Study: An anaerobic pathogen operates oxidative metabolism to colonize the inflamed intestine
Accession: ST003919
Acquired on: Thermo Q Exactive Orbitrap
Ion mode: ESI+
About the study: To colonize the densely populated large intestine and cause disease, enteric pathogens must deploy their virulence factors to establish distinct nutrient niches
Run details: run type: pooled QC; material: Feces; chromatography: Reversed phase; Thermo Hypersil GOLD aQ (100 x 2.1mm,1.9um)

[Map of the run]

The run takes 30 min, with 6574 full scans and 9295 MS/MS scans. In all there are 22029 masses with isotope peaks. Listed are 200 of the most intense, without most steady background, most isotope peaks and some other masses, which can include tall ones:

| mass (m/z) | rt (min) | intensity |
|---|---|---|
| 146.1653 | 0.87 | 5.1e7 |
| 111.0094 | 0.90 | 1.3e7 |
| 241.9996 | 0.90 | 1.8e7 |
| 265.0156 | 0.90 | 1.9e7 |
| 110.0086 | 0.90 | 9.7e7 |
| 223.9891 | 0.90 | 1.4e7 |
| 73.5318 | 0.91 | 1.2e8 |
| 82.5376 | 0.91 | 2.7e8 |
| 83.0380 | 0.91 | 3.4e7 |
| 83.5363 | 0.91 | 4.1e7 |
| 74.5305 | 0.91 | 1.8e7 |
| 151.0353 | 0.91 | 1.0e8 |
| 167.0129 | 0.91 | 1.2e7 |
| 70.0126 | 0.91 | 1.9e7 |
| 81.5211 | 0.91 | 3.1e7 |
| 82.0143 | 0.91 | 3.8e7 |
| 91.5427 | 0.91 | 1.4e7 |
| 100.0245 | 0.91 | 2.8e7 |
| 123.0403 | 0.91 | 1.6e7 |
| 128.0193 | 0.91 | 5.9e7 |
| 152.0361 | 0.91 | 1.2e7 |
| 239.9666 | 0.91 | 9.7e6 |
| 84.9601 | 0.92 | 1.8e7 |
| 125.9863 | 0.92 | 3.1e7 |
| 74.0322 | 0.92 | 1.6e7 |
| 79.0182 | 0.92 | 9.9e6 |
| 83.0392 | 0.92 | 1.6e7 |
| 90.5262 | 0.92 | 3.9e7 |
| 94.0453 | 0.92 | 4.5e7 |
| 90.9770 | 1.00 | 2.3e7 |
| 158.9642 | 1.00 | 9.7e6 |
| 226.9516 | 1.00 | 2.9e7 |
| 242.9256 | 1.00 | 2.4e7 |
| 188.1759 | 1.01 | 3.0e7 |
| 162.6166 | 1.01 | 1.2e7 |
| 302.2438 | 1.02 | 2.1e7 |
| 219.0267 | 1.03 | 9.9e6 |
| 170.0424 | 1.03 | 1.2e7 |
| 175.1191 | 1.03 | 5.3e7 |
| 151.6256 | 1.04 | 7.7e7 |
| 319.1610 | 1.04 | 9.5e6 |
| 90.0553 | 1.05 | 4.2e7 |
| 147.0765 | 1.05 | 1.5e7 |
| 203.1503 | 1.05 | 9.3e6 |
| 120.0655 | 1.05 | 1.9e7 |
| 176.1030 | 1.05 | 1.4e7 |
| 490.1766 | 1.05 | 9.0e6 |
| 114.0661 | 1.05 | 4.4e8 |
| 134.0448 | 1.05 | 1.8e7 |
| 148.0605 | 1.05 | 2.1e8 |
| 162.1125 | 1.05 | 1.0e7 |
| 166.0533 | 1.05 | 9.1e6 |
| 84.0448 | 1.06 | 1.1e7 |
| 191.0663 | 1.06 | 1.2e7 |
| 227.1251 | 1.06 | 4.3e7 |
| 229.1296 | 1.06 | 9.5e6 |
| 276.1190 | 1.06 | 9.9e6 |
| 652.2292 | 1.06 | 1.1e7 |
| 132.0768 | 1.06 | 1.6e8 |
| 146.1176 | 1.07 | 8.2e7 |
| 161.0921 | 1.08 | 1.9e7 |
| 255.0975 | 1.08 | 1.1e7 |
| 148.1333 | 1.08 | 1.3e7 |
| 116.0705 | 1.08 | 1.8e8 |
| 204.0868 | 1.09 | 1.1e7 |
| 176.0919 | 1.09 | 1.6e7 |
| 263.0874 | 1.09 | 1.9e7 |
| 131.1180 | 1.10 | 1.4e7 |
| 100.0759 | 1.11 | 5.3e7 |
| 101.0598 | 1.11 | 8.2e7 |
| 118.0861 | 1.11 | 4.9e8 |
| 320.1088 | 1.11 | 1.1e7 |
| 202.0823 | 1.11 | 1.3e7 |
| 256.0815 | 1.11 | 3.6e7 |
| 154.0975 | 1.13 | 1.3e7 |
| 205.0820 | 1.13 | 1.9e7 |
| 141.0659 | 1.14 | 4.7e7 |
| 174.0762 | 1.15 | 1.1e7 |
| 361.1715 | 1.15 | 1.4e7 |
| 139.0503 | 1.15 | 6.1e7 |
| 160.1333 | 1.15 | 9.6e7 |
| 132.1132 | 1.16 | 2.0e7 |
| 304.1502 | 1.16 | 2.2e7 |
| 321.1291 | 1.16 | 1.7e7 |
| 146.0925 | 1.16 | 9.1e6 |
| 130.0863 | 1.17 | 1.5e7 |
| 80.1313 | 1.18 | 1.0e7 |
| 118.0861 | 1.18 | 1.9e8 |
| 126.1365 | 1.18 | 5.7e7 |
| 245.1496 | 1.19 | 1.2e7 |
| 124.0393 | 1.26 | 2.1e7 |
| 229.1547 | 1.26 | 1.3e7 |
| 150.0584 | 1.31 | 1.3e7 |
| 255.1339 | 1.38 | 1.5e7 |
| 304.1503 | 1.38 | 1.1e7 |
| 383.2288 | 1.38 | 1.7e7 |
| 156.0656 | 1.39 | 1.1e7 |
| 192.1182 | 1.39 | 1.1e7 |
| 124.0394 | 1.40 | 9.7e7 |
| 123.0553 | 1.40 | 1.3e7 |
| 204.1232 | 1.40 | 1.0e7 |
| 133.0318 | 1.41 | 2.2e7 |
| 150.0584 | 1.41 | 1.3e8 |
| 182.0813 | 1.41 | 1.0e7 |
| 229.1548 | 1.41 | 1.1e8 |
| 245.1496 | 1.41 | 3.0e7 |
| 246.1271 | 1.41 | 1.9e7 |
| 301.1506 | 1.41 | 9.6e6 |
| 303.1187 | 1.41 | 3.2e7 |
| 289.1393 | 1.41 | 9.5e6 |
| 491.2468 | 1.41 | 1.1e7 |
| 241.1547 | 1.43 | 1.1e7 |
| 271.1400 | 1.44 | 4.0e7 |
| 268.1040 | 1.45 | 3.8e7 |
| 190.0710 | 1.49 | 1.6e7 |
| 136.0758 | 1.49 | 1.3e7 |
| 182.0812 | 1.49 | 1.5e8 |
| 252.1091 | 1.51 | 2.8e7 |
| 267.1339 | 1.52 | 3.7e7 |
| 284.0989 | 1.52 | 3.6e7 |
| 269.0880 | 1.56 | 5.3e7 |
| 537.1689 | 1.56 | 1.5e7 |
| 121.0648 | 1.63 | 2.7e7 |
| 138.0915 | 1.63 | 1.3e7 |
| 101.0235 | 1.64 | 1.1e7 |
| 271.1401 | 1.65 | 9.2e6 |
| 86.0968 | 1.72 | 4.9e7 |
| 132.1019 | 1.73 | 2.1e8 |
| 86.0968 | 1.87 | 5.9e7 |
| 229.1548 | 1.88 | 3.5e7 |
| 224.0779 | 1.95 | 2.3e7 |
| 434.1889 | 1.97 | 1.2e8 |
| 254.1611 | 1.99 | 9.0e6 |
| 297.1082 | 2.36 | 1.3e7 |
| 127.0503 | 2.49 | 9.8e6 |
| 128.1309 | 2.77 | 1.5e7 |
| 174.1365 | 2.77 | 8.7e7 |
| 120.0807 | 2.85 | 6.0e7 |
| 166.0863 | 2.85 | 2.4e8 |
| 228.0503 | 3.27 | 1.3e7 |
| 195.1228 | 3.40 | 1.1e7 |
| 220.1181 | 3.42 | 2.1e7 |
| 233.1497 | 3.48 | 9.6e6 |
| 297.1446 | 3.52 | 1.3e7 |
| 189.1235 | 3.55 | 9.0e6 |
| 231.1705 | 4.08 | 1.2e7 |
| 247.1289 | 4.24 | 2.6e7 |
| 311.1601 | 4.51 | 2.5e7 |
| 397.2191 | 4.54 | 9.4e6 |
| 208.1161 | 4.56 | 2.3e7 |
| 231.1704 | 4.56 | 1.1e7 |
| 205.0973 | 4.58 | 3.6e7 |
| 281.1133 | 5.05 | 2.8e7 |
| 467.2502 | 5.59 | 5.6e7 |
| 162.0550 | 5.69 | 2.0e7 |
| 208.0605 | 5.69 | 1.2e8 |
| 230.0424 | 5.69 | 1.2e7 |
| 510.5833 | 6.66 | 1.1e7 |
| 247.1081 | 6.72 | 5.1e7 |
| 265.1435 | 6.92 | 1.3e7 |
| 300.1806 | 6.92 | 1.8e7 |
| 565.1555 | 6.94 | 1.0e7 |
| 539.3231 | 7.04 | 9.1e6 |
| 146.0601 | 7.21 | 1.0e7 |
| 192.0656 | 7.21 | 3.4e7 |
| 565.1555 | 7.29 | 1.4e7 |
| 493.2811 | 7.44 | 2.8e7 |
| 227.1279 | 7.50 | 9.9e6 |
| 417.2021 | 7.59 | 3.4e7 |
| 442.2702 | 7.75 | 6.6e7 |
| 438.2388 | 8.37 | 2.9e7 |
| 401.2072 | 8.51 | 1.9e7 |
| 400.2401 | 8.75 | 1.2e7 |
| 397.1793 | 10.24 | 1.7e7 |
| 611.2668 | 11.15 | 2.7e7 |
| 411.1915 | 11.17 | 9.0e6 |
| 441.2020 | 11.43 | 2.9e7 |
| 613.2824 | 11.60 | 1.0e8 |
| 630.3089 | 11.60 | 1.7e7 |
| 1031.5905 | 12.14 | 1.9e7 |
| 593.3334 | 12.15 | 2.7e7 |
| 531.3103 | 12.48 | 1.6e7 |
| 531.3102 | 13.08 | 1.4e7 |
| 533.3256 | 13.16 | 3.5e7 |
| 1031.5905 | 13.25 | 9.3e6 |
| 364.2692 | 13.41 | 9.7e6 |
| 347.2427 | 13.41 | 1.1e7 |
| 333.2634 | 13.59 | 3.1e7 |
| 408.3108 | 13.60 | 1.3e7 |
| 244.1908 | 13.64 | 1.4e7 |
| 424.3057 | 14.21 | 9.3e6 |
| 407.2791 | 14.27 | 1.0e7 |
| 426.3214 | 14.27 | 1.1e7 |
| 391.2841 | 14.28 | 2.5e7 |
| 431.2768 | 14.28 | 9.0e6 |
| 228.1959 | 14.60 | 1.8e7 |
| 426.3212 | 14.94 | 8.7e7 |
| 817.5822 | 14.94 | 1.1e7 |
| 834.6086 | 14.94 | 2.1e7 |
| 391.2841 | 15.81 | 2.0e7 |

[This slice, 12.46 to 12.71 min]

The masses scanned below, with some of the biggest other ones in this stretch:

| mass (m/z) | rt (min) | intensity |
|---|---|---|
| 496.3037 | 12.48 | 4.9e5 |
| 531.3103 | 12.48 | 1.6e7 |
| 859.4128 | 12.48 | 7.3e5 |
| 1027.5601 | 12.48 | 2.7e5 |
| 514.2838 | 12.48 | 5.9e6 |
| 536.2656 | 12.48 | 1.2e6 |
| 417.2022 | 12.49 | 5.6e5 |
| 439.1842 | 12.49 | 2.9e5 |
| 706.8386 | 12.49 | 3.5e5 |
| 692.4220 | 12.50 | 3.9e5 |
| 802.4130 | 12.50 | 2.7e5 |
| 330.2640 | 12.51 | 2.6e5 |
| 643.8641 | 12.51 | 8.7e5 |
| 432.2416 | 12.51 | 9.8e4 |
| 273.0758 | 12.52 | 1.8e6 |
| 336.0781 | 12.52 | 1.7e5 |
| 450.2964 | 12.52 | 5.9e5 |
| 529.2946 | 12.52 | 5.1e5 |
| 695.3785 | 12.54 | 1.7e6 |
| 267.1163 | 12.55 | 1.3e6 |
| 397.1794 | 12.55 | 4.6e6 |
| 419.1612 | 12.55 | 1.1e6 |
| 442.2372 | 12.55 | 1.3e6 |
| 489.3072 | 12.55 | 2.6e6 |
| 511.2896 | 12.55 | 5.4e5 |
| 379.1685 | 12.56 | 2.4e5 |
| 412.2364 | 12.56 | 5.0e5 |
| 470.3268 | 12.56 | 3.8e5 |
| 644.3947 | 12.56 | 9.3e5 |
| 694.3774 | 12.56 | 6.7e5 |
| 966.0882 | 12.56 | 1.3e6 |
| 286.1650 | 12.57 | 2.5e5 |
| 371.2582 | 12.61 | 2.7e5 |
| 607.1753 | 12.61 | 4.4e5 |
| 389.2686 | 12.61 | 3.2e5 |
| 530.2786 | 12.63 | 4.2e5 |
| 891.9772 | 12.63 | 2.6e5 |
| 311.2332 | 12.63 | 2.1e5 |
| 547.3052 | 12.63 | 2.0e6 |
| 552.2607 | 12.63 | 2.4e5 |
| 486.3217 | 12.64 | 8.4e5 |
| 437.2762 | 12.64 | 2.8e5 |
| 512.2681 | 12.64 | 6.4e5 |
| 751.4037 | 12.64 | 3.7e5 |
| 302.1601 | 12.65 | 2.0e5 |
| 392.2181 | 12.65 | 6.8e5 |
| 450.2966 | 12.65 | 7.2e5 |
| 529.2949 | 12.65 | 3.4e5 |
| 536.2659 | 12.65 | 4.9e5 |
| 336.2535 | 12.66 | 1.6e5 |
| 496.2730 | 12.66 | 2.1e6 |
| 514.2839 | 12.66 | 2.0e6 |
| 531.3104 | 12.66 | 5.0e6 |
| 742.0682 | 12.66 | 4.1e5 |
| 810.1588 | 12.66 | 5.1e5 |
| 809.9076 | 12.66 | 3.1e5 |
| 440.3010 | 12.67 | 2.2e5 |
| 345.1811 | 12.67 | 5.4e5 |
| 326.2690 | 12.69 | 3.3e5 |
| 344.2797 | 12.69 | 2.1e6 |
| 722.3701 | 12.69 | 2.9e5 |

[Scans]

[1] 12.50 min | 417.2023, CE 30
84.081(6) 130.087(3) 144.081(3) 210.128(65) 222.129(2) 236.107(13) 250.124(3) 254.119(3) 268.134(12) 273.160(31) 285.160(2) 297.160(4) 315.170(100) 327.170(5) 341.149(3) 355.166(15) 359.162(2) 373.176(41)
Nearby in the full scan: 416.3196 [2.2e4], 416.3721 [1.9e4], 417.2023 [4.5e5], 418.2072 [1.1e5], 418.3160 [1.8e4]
Best ion formula, uncertain: C22H29N2O6+.
Assigned peaks:
- 373.176 C20H25N2O5+ (loss of C2H4O)
- 355.166 C20H23N2O4+ (loss of C2H6O2)
- 327.170 C19H23N2O3+ (loss of C3H6O3)
- 315.170 C18H23N2O3+ (loss of C4H6O3)
- 297.160 C18H21N2O2+ (loss of C4H8O4)
- 273.160 C16H21N2O2+ (loss of C6H8O4)
- 268.134 C17H18NO2+ (loss of C5H11NO4)
- 236.107 C16H14NO+ (loss of C6H15NO5)
- 210.128 C15H16N+
- 84.081 C5H10N+

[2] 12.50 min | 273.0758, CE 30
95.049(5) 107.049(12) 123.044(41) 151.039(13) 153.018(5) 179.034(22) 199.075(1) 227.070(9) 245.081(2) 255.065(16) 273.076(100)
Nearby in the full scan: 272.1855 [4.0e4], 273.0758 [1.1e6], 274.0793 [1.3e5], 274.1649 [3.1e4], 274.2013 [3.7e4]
[M+H]+ of C15H12O5; best candidate, uncertain: BIDD:ER0071, O=C1c2c(O)cc(O)cc2OCC1c1ccc(O)cc1.
Assigned peaks:
- 273.076 C15H13O5+ (precursor)
- 255.065 C15H11O4+ (loss of H2O)
- 245.081 C14H13O4+ (loss of CO)
- 227.070 C14H11O3+ (loss of CH2O2)
- 179.034 C9H7O4+ (loss of C6H6O)
- 153.018 C7H5O4+ (loss of C8H8O)
- 151.039 C8H7O3+ (loss of C7H6O2)
- 123.044 C7H7O2+ (loss of C8H6O3)
- 107.049 C7H7O+ (loss of C8H6O4)
- 95.049 C6H7O+ (loss of C9H6O4)
Structure candidates for C15H12O5 [M+H]+, most likely first:
- BIDD:ER0071, O=C1c2c(O)cc(O)cc2OCC1c1ccc(O)cc1 53%
- 6-Hydroxydihydrodaidzein, O=C1c2cc(O)c(O)cc2OCC1c1ccc(O)cc1 18%
- 8-Hydroxydihydrodaidzein, O=C1c2ccc(O)c(O)c2OCC1c1ccc(O)cc1 5%
- 7,8-dihydroxy-3-(4-hydroxyphenyl)-3,4-dihydrochromen-2-one, O=C1Oc2c(ccc(O)c2O)CC1c1ccc(O)cc1 4%
- something else 20%

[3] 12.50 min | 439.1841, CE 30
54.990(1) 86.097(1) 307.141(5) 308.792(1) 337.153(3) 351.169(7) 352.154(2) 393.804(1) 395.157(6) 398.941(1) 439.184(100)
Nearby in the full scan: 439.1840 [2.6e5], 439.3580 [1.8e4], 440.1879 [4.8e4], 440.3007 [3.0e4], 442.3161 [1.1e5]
Best ion formula, uncertain: C22H28N2NaO6+. Another ion of the same compound would help confirm this.
Assigned peaks:
- 439.184 C22H28N2NaO6+ (precursor)
- 395.157 C20H24N2NaO5+ (loss of C2H4O)
- 352.154 C21H22NO4+
- 351.169 C19H24N2NaO3+ (loss of C3H4O3)
- 337.153 C18H22N2NaO3+ (loss of C4H6O3)
- 307.141 C17H20N2NaO2+ (loss of C5H8O4)
- 86.097 C5H12N+

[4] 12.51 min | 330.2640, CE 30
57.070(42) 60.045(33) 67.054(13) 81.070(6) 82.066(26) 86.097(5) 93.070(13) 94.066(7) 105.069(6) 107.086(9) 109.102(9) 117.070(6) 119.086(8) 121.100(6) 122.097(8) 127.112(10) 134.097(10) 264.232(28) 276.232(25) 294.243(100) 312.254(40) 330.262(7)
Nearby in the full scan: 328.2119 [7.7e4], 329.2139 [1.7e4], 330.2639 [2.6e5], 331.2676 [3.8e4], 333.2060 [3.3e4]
Ion C18H36NO4+, likely [M+H]+ of C18H35NO4; structure open.
Assigned peaks:
- 330.262 C18H36NO4+ (precursor)
- 312.254 C18H34NO3+ (loss of H2O)
- 294.243 C18H32NO2+ (loss of 2 H2O)
- 276.232 C18H30NO+ (loss of 3 H2O)
- 264.232 C17H30NO+
- 134.097 C9H12N+
- 127.112 C8H15O+
- 122.097 C8H12N+
- 121.100 C9H13+
- 119.086 C9H11+
- 117.070 C9H9+
- 109.102 C8H13+
- 107.086 C8H11+
- 105.069 C8H9+
- 94.066 C6H8N+
- 93.070 C7H9+
- 86.097 C5H12N+
- 82.066 C5H8N+
- 81.070 C6H9+
- 67.054 C5H7+
- 60.045 C2H6NO+
- 57.070 C4H9+

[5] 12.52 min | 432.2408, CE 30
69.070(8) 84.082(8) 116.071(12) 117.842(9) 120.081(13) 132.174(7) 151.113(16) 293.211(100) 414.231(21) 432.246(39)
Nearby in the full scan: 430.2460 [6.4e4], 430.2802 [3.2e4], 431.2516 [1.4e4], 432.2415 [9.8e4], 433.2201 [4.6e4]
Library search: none. Formula candidates: C21H38NO6S+ 0.15. Mass differences fit H2O to 414.231. By mass alone: 116.071 C5H10NO2+, 69.070 C5H9+.

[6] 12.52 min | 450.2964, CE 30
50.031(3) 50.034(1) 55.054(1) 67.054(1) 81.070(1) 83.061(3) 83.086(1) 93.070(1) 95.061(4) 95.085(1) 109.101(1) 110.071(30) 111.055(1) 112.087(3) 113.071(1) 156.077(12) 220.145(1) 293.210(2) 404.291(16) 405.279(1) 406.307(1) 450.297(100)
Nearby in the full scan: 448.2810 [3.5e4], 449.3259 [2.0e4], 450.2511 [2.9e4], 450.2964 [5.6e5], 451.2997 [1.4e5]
Ion C24H40N3O5+, likely [M+H]+ of C24H39N3O5; structure open.
Assigned peaks:
- 450.297 C24H40N3O5+ (precursor)
- 404.291 C23H38N3O3+ (loss of CH2O2)
- 156.077 C6H10N3O2+
- 112.087 C5H10N3+
- 110.071 C5H8N3+
- 95.061 C5H7N2+
- 83.086 C6H11+
- 83.061 C4H7N2+
- 81.070 C6H9+
- 55.054 C4H7+

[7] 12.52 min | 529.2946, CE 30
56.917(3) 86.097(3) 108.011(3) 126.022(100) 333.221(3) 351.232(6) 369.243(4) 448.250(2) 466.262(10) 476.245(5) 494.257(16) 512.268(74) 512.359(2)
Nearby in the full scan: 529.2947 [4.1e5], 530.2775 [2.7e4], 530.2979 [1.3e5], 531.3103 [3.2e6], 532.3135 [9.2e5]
Ion C26H45N2O7S+, likely [M+NH4]+ of C26H41NO7S; structure open.
Assigned peaks:
- 512.268 C26H42NO7S+ (loss of NH3)
- 494.257 C26H40NO6S+ (loss of H2O + NH3)
- 466.262 C25H40NO5S+ (loss of CH5NO2)
- 126.022 C2H8NO3S+

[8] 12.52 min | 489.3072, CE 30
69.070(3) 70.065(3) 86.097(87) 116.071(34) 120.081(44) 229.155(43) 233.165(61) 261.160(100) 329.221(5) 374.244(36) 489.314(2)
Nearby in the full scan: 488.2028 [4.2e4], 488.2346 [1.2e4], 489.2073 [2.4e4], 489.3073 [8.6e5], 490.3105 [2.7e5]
Ion C26H41N4O5+, likely [M+H]+ of C26H40N4O5; structure open.
Assigned peaks:
- 374.244 C21H32N3O3+ (loss of C5H9NO2)
- 261.160 C15H21N2O2+
- 233.165 C14H21N2O+
- 229.155 C11H21N2O3+
- 120.081 C8H10N+
- 116.071 C5H10NO2+
- 86.097 C5H12N+
Structure candidates for C26H40N4O5 [M+H]+, most likely first:
- CCC(C)C(N)C(=O)NC(Cc1ccccc1)C(=O)NC(C(=O)N1CCCC1C(=O)O)C(C)CC (in silico) 9%
- CCC(C)C(N)C(=O)NC(Cc1ccccc1)C(=O)NC(CC(C)C)C(=O)N1CCCC1C(=O)O (in silico) 3%
- CCC(C)C(NC(=O)C(Cc1ccccc1)NC(=O)C(N)CC(C)C)C(=O)N1CCCC1C(=O)O (in silico) 3%
- something else 85%

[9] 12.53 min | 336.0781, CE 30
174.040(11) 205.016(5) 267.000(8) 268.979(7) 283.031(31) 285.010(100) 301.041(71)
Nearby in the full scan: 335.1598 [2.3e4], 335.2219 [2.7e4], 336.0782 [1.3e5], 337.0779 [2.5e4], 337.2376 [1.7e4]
Reads as siloxane background ion.

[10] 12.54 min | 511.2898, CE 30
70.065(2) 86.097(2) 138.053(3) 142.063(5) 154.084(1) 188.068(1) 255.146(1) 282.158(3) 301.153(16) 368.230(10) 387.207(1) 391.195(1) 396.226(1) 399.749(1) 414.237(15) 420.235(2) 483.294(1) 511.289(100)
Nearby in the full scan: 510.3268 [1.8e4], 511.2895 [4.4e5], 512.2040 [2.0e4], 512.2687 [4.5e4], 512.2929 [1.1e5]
Comes out with scan 8, and together they fit one molecule, C26H40N4O5, as [M+H]+ there and [M+Na]+ here. The ion is then C26H40N4NaO5+.
Assigned peaks:
- 511.289 C26H40N4NaO5+ (precursor)
- 483.294 C25H40N4NaO4+ (loss of CO)
- 420.235 C19H33N4NaO5+•
- 414.237 C21H33N3NaO4+ (loss of C5H7NO)
- 396.226 C21H31N3NaO3+ (loss of C5H9NO2)
- 391.195 C17H28N4NaO5+ (loss of C9H12)
- 387.207 C25H27N2O2+
- 368.230 C20H31N3NaO2+ (loss of C6H9NO3)
- 301.153 C15H22N2NaO3+
- 282.158 C15H21N3NaO+
- 255.146 C11H19N4O3+
- 154.084 C6H13NNaO2+
- 142.063 C8H9NNa+
- 138.053 C5H9NNaO2+
- 86.097 C5H12N+
- 70.065 C4H8N+

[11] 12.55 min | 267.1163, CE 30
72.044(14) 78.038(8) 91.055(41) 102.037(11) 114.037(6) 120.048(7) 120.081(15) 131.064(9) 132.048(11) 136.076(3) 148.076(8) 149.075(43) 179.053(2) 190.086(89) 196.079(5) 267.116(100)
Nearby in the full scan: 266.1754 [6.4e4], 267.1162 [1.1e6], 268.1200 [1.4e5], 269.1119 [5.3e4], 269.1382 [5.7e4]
The ion is C13H19N2O2S+.
Assigned peaks:
- 267.116 C13H19N2O2S+ (precursor)
- 196.079 C10H14NOS+ (loss of C3H5NO)
- 190.086 C11H12NO2+ (loss of C2H7NS)
- 149.075 C5H13N2OS+ (loss of C8H6O)
- 148.076 C9H10NO+ (loss of C4H9NOS)
- 132.048 C5H10NOS+ (loss of C8H9NO)
- 131.064 C5H11N2S+ (loss of C8H8O2)
- 120.081 C8H10N+ (loss of C5H9NO2S)
- 120.048 C4H10NOS+ (loss of C9H9NO)
- 114.037 C5H8NS+ (loss of C8H11NO2)
- 102.037 C4H8NS+ (loss of C9H11NO2)
- 91.055 C7H7+ (loss of C6H12N2O2S)
- 78.038 C2H8NS+ (loss of C11H11NO2)
- 72.044 C3H6NO+ (loss of C10H13NOS)

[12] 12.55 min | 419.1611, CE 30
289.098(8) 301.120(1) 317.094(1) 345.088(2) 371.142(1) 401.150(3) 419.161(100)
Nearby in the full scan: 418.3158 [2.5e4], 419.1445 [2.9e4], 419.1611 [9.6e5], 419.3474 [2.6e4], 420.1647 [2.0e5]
Ion C19H28N2NaO5S+, likely [M+Na]+ of C19H28N2O5S; structure open.
Assigned peaks:
- 419.161 C19H28N2NaO5S+ (precursor)
- 401.150 C19H26N2NaO4S+ (loss of H2O)
- 345.088 C15H18N2NaO4S+ (loss of C4H10O)
- 317.094 C14H18N2NaO3S+ (loss of C5H10O2)
- 301.120 C11H22N2NaO4S+ (loss of C8H6O)
- 289.098 C13H18N2NaO2S+ (loss of C6H10O3)
Structure candidates for C19H28N2O5S [M+Na]+, most likely first:
- CC(C)(CO)C(O)C(=O)NCCC(=O)NCCSC(=O)Cc1ccccc1 (in silico) 21%
- something else 79%

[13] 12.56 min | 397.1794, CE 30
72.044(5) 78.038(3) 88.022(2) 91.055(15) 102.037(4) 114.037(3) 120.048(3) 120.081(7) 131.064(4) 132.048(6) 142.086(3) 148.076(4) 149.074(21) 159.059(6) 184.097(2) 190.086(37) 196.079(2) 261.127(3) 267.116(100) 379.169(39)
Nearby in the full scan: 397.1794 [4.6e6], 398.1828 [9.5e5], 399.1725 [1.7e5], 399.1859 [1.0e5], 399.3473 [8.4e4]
Appears at about the same time as scan 12, and the two masses fit one molecule, C19H28N2O5S, as [M+Na]+ there and [M+H]+ here. That would make the ion C19H29N2O5S+.
Assigned peaks:
- 379.169 C19H27N2O4S+ (loss of H2O)
- 267.116 C13H19N2O2S+ (loss of C6H10O3)
- 190.086 C11H12NO2+
- 159.059 C6H11N2OS+
- 149.074 C5H13N2OS+
- 148.076 C9H10NO+
- 132.048 C5H10NOS+
- 120.081 C8H10N+
- 102.037 C4H8NS+
- 91.055 C7H7+
- 72.044 C3H6NO+
Structure candidates for C19H28N2O5S [M+H]+, most likely first:
- CC(C)(CO)C(O)C(=O)NCCC(=O)NCCSC(=O)Cc1ccccc1 (in silico) 24%
- something else 76%

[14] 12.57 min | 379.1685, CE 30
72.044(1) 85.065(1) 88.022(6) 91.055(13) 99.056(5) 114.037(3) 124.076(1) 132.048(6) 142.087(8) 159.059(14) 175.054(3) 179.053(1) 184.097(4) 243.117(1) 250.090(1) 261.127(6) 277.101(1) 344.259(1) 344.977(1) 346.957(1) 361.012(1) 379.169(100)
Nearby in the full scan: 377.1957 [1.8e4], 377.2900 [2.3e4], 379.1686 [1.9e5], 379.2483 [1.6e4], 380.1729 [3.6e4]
The ion is C19H27N2O4S+.
Assigned peaks:
- 379.169 C19H27N2O4S+ (precursor)
- 277.101 C14H17N2O2S+ (loss of C5H10O2)
- 261.127 C11H21N2O3S+ (loss of C8H6O)
- 250.090 C13H16NO2S+ (loss of C6H11NO2)
- 243.117 C11H19N2O2S+ (loss of C8H8O2)
- 184.097 C9H14NO3+ (loss of C10H13NOS)
- 179.053 C10H11OS+
- 159.059 C6H11N2OS+
- 142.087 C7H12NO2+
- 132.048 C5H10NOS+
- 124.076 C7H10NO+
- 114.037 C5H8NS+
- 99.056 C4H7N2O+
- 91.055 C7H7+
- 88.022 C3H6NS+
- 85.065 C5H9O+
- 72.044 C3H6NO+
Structure candidates for C19H28N2O5S [M+H-H2O]+, most likely first:
- CC(C)(CO)C(O)C(=O)NCCC(=O)NCCSC(=O)Cc1ccccc1 (in silico) 13%
- something else 87%

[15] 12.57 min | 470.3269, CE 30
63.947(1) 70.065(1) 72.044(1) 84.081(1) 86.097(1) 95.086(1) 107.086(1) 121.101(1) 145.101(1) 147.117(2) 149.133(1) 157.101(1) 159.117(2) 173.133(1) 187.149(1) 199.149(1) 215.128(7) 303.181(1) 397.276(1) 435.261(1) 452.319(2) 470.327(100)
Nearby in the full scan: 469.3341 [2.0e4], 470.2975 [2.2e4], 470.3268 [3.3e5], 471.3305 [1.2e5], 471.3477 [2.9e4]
Best ion formula, uncertain: C29H44NO4+.
Assigned peaks:
- 470.327 C29H44NO4+ (precursor)
- 215.128 C11H19O4+
- 199.149 C15H19+
- 187.149 C14H19+
- 173.133 C13H17+
- 159.117 C12H15+
- 157.101 C12H13+
- 149.133 C11H17+
- 147.117 C11H15+
- 145.101 C11H13+
- 121.101 C9H13+
- 107.086 C8H11+
- 95.086 C7H11+
- 86.097 C5H12N+
- 84.081 C5H10N+
- 72.044 C3H6NO+
- 70.065 C4H8N+

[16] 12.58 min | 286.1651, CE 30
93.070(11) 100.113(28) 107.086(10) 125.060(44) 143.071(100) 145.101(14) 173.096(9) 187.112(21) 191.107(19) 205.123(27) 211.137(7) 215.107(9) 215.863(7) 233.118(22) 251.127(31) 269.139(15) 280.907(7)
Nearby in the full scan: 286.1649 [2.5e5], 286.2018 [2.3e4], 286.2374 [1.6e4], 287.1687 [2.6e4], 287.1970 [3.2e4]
The ion is C14H24NO5+.
Assigned peaks:
- 269.139 C14H21O5+ (loss of NH3)
- 251.127 C14H19O4+ (loss of H2O + NH3)
- 233.118 C14H17O3+ (loss of 2 H2O + NH3)
- 215.107 C14H15O2+
- 205.123 C13H17O2+
- 191.107 C12H15O2+
- 187.112 C13H15O+
- 173.096 C12H13O+
- 145.101 C11H13+
- 143.071 C7H11O3+ (loss of C7H13NO2)
- 125.060 C7H9O2+ (loss of C7H15NO3)
- 107.086 C8H11+ (loss of C6H13NO5)
- 93.070 C7H9+ (loss of C7H15NO5)

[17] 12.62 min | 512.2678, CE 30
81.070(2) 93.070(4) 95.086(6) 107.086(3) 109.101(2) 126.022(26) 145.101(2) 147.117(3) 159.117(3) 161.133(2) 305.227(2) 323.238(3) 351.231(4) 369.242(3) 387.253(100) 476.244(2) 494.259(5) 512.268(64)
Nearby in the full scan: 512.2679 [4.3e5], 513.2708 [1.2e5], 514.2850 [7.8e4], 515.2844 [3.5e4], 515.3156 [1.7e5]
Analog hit: taurohyocholic acid | CC(CCC(=O)NCCS(=O)(=O)O)C1CCC2C3C(O)C(O)C4CC(O)CCC4(C)C3CCC12C | [M+H-2H2O]+ | delta +31.9898 | +O2. 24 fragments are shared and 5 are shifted. Ion formula C26H42NO7S+. The link is tentative.
Assigned peaks:
- 512.268 C26H42NO7S+ (precursor)
- 387.253 C24H35O4+ (loss of C2H7NO3S)
- 369.242 C24H33O3+
- 351.231 C24H31O2+
- 161.133 C12H17+
- 159.117 C12H15+
- 147.117 C11H15+
- 145.101 C11H13+
- 126.022 C2H8NO3S+
- 109.101 C8H13+
- 107.086 C8H11+
- 95.086 C7H11+
- 93.070 C7H9+
- 81.070 C6H9+

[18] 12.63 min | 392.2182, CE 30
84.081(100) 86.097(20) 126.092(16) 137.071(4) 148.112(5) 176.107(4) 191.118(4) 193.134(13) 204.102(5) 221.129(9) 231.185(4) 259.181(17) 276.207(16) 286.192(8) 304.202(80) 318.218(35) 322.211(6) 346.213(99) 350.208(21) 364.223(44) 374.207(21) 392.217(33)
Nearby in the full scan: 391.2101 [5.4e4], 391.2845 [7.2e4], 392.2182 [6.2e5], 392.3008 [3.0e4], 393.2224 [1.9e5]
Best ion formula, uncertain: C20H30N3O5+.
Assigned peaks:
- 392.217 C20H30N3O5+ (precursor)
- 374.207 C20H28N3O4+ (loss of H2O)
- 364.223 C19H30N3O4+ (loss of CO)
- 350.208 C18H28N3O4+ (loss of C2H2O)
- 346.213 C19H28N3O3+ (loss of CH2O2)
- 318.218 C18H28N3O2+ (loss of C2H2O3)
- 304.202 C17H26N3O2+ (loss of C3H4O3)
- 286.192 C17H24N3O+ (loss of C3H6O4)
- 276.207 C16H26N3O+ (loss of C4H4O4)
- 259.181 C16H23N2O+ (loss of C4H7NO4)
- 221.129 C12H17N2O2+ (loss of C8H13NO3)
- 204.102 C12H14NO2+ (loss of C8H16N2O3)
- 193.134 C11H17N2O+ (loss of C9H13NO4)
- 191.118 C11H15N2O+
- 148.112 C10H14N+
- 137.071 C7H9N2O+
- 126.092 C7H12NO+
- 86.097 C5H12N+
- 84.081 C5H10N+

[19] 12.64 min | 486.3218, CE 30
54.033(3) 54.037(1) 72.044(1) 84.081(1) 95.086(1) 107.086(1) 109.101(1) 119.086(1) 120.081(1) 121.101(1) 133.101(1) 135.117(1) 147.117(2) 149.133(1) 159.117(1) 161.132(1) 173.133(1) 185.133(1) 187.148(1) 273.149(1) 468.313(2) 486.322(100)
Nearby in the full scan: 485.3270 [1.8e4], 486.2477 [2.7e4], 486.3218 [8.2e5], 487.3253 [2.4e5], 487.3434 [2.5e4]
Ion C29H44NO5+, likely [M+H]+ of C29H43NO5; structure open.
Assigned peaks:
- 486.322 C29H44NO5+ (precursor)
- 273.149 C17H21O3+
- 187.148 C14H19+
- 185.133 C14H17+
- 173.133 C13H17+
- 161.132 C12H17+
- 159.117 C12H15+
- 149.133 C11H17+
- 147.117 C11H15+
- 135.117 C10H15+
- 133.101 C10H13+
- 121.101 C9H13+
- 120.081 C8H10N+
- 119.086 C9H11+
- 109.101 C8H13+
- 107.086 C8H11+
- 95.086 C7H11+
- 84.081 C5H10N+
- 72.044 C3H6NO+
- 54.033 C3H4N+

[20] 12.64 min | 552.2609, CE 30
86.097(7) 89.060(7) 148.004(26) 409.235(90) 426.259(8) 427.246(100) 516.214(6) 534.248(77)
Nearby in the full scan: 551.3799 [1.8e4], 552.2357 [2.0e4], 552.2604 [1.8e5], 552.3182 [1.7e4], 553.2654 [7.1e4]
Ion C26H43NNaO8S+, likely [M+Na]+ of C26H43NO8S; structure open.
Assigned peaks:
- 427.246 C24H36NaO5+ (loss of C2H7NO3S)
- 89.060 C4H9O2+
- 86.097 C5H12N+
Structure candidates for C26H43NO8S [M+Na]+, most likely first:
- CC(C=CC(=O)NCCS(=O)(=O)O)C1CCC2C3C(O)C(O)C4CC(O)CCC4(C)C3CC(O)C12C 15%
- something else 85%

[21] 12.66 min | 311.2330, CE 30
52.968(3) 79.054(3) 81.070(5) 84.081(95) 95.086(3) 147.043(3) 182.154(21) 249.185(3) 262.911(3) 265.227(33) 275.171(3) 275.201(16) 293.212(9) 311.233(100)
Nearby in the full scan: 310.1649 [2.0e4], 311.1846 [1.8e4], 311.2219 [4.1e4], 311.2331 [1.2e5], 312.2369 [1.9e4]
The ion is C17H31N2O3+.
Assigned peaks:
- 311.233 C17H31N2O3+ (precursor)
- 265.227 C16H29N2O+ (loss of CH2O2)
- 182.154 C11H20NO+ (loss of C6H11NO2)
- 84.081 C5H10N+
- 81.070 C6H9+

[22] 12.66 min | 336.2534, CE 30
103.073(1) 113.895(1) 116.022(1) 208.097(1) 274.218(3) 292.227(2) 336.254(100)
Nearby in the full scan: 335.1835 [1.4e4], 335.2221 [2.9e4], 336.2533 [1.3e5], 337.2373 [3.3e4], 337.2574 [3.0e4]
The ion is C20H34NO3+.

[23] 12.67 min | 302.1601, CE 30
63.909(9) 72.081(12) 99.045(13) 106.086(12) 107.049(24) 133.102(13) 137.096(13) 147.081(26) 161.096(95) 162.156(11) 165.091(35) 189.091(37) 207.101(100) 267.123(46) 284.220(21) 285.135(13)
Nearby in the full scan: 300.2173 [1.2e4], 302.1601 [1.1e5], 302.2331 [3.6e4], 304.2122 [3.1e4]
Ion C14H24NO6+, likely [M+NH4]+ of C14H20O6; structure open.
Assigned peaks:
- 267.123 C14H19O5+ (loss of H2O + NH3)
- 207.101 C12H15O3+
- 189.091 C12H13O2+
- 165.091 C10H13O2+ (loss of C4H11NO4)
- 161.096 C11H13O+
- 147.081 C10H11O+
- 137.096 C9H13O+ (loss of C5H11NO5)
- 133.102 C10H13+ (loss of C4H11NO6)
- 107.049 C7H7O+ (loss of C7H17NO5)
- 99.045 C5H7O2+

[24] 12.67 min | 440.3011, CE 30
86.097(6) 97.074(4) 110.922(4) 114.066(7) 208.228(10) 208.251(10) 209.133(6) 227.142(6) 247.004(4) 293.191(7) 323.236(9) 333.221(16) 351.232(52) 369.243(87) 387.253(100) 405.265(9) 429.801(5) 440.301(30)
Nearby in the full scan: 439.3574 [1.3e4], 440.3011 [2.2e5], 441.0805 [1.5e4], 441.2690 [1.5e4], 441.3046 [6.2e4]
Ion C24H42NO6+, likely [M+NH4]+ of C24H38O6; structure open.
Assigned peaks:
- 440.301 C24H42NO6+ (precursor)
- 387.253 C24H35O4+ (loss of 2 H2O + NH3)
- 369.243 C24H33O3+
- 351.232 C24H31O2+
- 227.142 C16H19O+
- 209.133 C16H17+

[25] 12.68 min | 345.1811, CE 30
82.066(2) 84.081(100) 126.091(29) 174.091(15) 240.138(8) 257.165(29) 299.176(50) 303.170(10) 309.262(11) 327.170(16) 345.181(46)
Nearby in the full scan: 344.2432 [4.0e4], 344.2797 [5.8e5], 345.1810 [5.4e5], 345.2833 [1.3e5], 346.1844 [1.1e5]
Best ion formula, uncertain: C19H25N2O4+.
Assigned peaks:
- 345.181 C19H25N2O4+ (precursor)
- 327.170 C19H23N2O3+ (loss of H2O)
- 303.170 C17H23N2O3+ (loss of C2H2O)
- 299.176 C18H23N2O2+ (loss of CH2O2)
- 257.165 C16H21N2O+ (loss of C3H4O3)
- 240.138 C16H18NO+ (loss of C3H7NO3)
- 174.091 C11H12NO+ (loss of C8H13NO3)
- 126.091 C7H12NO+
- 84.081 C5H10N+

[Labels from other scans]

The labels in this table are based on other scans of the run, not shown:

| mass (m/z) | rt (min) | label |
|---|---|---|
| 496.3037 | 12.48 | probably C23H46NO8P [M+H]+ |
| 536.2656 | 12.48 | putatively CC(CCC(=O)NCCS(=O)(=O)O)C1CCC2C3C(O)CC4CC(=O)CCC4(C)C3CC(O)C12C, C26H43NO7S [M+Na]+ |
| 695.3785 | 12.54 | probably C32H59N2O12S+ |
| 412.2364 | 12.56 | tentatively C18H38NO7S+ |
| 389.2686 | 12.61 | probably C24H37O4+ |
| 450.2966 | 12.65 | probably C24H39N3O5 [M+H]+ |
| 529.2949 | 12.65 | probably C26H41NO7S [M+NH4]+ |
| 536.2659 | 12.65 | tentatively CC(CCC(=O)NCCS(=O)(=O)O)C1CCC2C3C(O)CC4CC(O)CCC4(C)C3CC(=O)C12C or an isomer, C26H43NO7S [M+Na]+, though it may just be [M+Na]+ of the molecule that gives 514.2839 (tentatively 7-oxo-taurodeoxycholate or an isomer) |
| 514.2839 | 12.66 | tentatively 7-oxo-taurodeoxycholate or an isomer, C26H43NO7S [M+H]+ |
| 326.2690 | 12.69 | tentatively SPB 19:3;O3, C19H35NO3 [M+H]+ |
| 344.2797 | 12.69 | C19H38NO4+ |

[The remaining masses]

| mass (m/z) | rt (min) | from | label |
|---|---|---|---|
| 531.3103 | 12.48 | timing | probably [M+NH4]+ of the molecule that gives 536.2656 (C26H43NO7S) |
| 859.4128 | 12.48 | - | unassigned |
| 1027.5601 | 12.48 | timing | probably [2M+H]+ of the molecule that gives 536.2656 (C26H43NO7S) |
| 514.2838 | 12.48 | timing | probably [M+H]+ of the molecule that gives 536.2656 (C26H43NO7S) |
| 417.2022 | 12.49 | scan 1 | tentatively C22H29N2O6+ |
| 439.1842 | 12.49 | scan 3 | tentatively C22H28N2NaO6+ |
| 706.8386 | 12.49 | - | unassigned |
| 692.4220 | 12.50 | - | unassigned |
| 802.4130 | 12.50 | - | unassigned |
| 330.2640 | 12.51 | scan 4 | probably C18H35NO4 [M+H]+ |
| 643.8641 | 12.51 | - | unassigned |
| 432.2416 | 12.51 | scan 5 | unassigned |
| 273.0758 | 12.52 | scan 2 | tentatively BIDD:ER0071, C15H12O5 [M+H]+ |
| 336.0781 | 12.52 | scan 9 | probably a siloxane background ion |
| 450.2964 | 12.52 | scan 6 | probably C24H39N3O5 [M+H]+ |
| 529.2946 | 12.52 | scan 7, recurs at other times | probably C26H41NO7S [M+NH4]+ (perhaps background, or a peak's tail) |
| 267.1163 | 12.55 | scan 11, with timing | C13H19N2O2S+, probably an in-source fragment of the molecule that gives 397.1794 (C19H28N2O5S) |
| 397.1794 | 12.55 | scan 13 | probably C19H28N2O5S [M+H]+ |
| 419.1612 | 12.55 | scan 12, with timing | probably [M+Na]+ of the molecule that gives 397.1794 (C19H28N2O5S) |
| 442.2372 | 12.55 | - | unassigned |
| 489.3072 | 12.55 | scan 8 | probably C26H40N4O5 [M+H]+ |
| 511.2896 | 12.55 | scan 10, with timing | probably [M+Na]+ of the molecule that gives 489.3072 (C26H40N4O5) |
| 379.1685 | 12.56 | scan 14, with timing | probably [M+H-H2O]+ of the molecule that gives 397.1794 (C19H28N2O5S) |
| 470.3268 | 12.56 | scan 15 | tentatively C29H44NO4+ |
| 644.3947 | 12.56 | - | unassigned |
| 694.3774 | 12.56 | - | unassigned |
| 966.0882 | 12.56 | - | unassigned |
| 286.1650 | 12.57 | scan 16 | C14H24NO5+ |
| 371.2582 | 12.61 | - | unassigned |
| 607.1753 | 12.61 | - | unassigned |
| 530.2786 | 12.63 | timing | probably [M+H]+ of the molecule that gives 552.2607 (C26H43NO8S) |
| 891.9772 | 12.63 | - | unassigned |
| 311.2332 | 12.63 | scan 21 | C17H31N2O3+ |
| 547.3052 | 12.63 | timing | probably [M+NH4]+ of the molecule that gives 552.2607 (C26H43NO8S) |
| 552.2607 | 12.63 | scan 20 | probably C26H43NO8S [M+Na]+ |
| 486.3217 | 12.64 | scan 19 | probably C29H43NO5 [M+H]+ |
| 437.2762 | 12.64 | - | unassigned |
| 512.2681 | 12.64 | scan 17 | C26H42NO7S+ |
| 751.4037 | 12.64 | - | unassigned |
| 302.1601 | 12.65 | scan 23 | probably C14H20O6 [M+NH4]+ |
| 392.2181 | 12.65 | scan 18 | tentatively C20H30N3O5+ |
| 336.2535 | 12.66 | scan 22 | probably C20H34NO3+ |
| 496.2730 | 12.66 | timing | probably [M+H-H2O]+ of the molecule that gives 514.2839 (tentatively 7-oxo-taurodeoxycholate or an isomer) |
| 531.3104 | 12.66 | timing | probably [M+NH4]+ of the molecule that gives 514.2839 (tentatively 7-oxo-taurodeoxycholate or an isomer) |
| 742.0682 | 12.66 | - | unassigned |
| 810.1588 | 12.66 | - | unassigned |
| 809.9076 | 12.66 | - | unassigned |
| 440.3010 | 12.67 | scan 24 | probably C24H38O6 [M+NH4]+ |
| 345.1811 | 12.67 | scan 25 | tentatively C19H25N2O4+ |
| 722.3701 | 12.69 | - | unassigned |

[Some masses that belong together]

- At 12.48 min, 4 masses probably come from one molecule, putatively CC(CCC(=O)NCCS(=O)(=O)O)C1CCC2C3C(O)CC4CC(=O)CCC4(C)C3CC(O)C12C (C26H43NO7S): 536.2656 [M+Na]+, 514.2838 [M+H]+, 531.3103 [M+NH4]+ and 1027.5601 [2M+H]+.
- At 12.55 min, 4 masses probably come from one molecule, C19H28N2O5S: 397.1794 [M+H]+, 419.1612 [M+Na]+, 379.1685 [M+H-H2O]+ and 267.1163 fragment.
- At 12.55 min, 2 masses probably come from one molecule, C26H40N4O5: 489.3072 [M+H]+ and 511.2896 [M+Na]+.
- At 12.63 min, 3 masses probably come from one molecule, C26H43NO8S: 552.2607 [M+Na]+, 530.2786 [M+H]+ and 547.3052 [M+NH4]+.
- At 12.66 min, 3 masses probably come from one molecule, tentatively 7-oxo-taurodeoxycholate or an isomer (C26H43NO7S): 514.2839 [M+H]+, 531.3104 [M+NH4]+ and 496.2730 [M+H-H2O]+.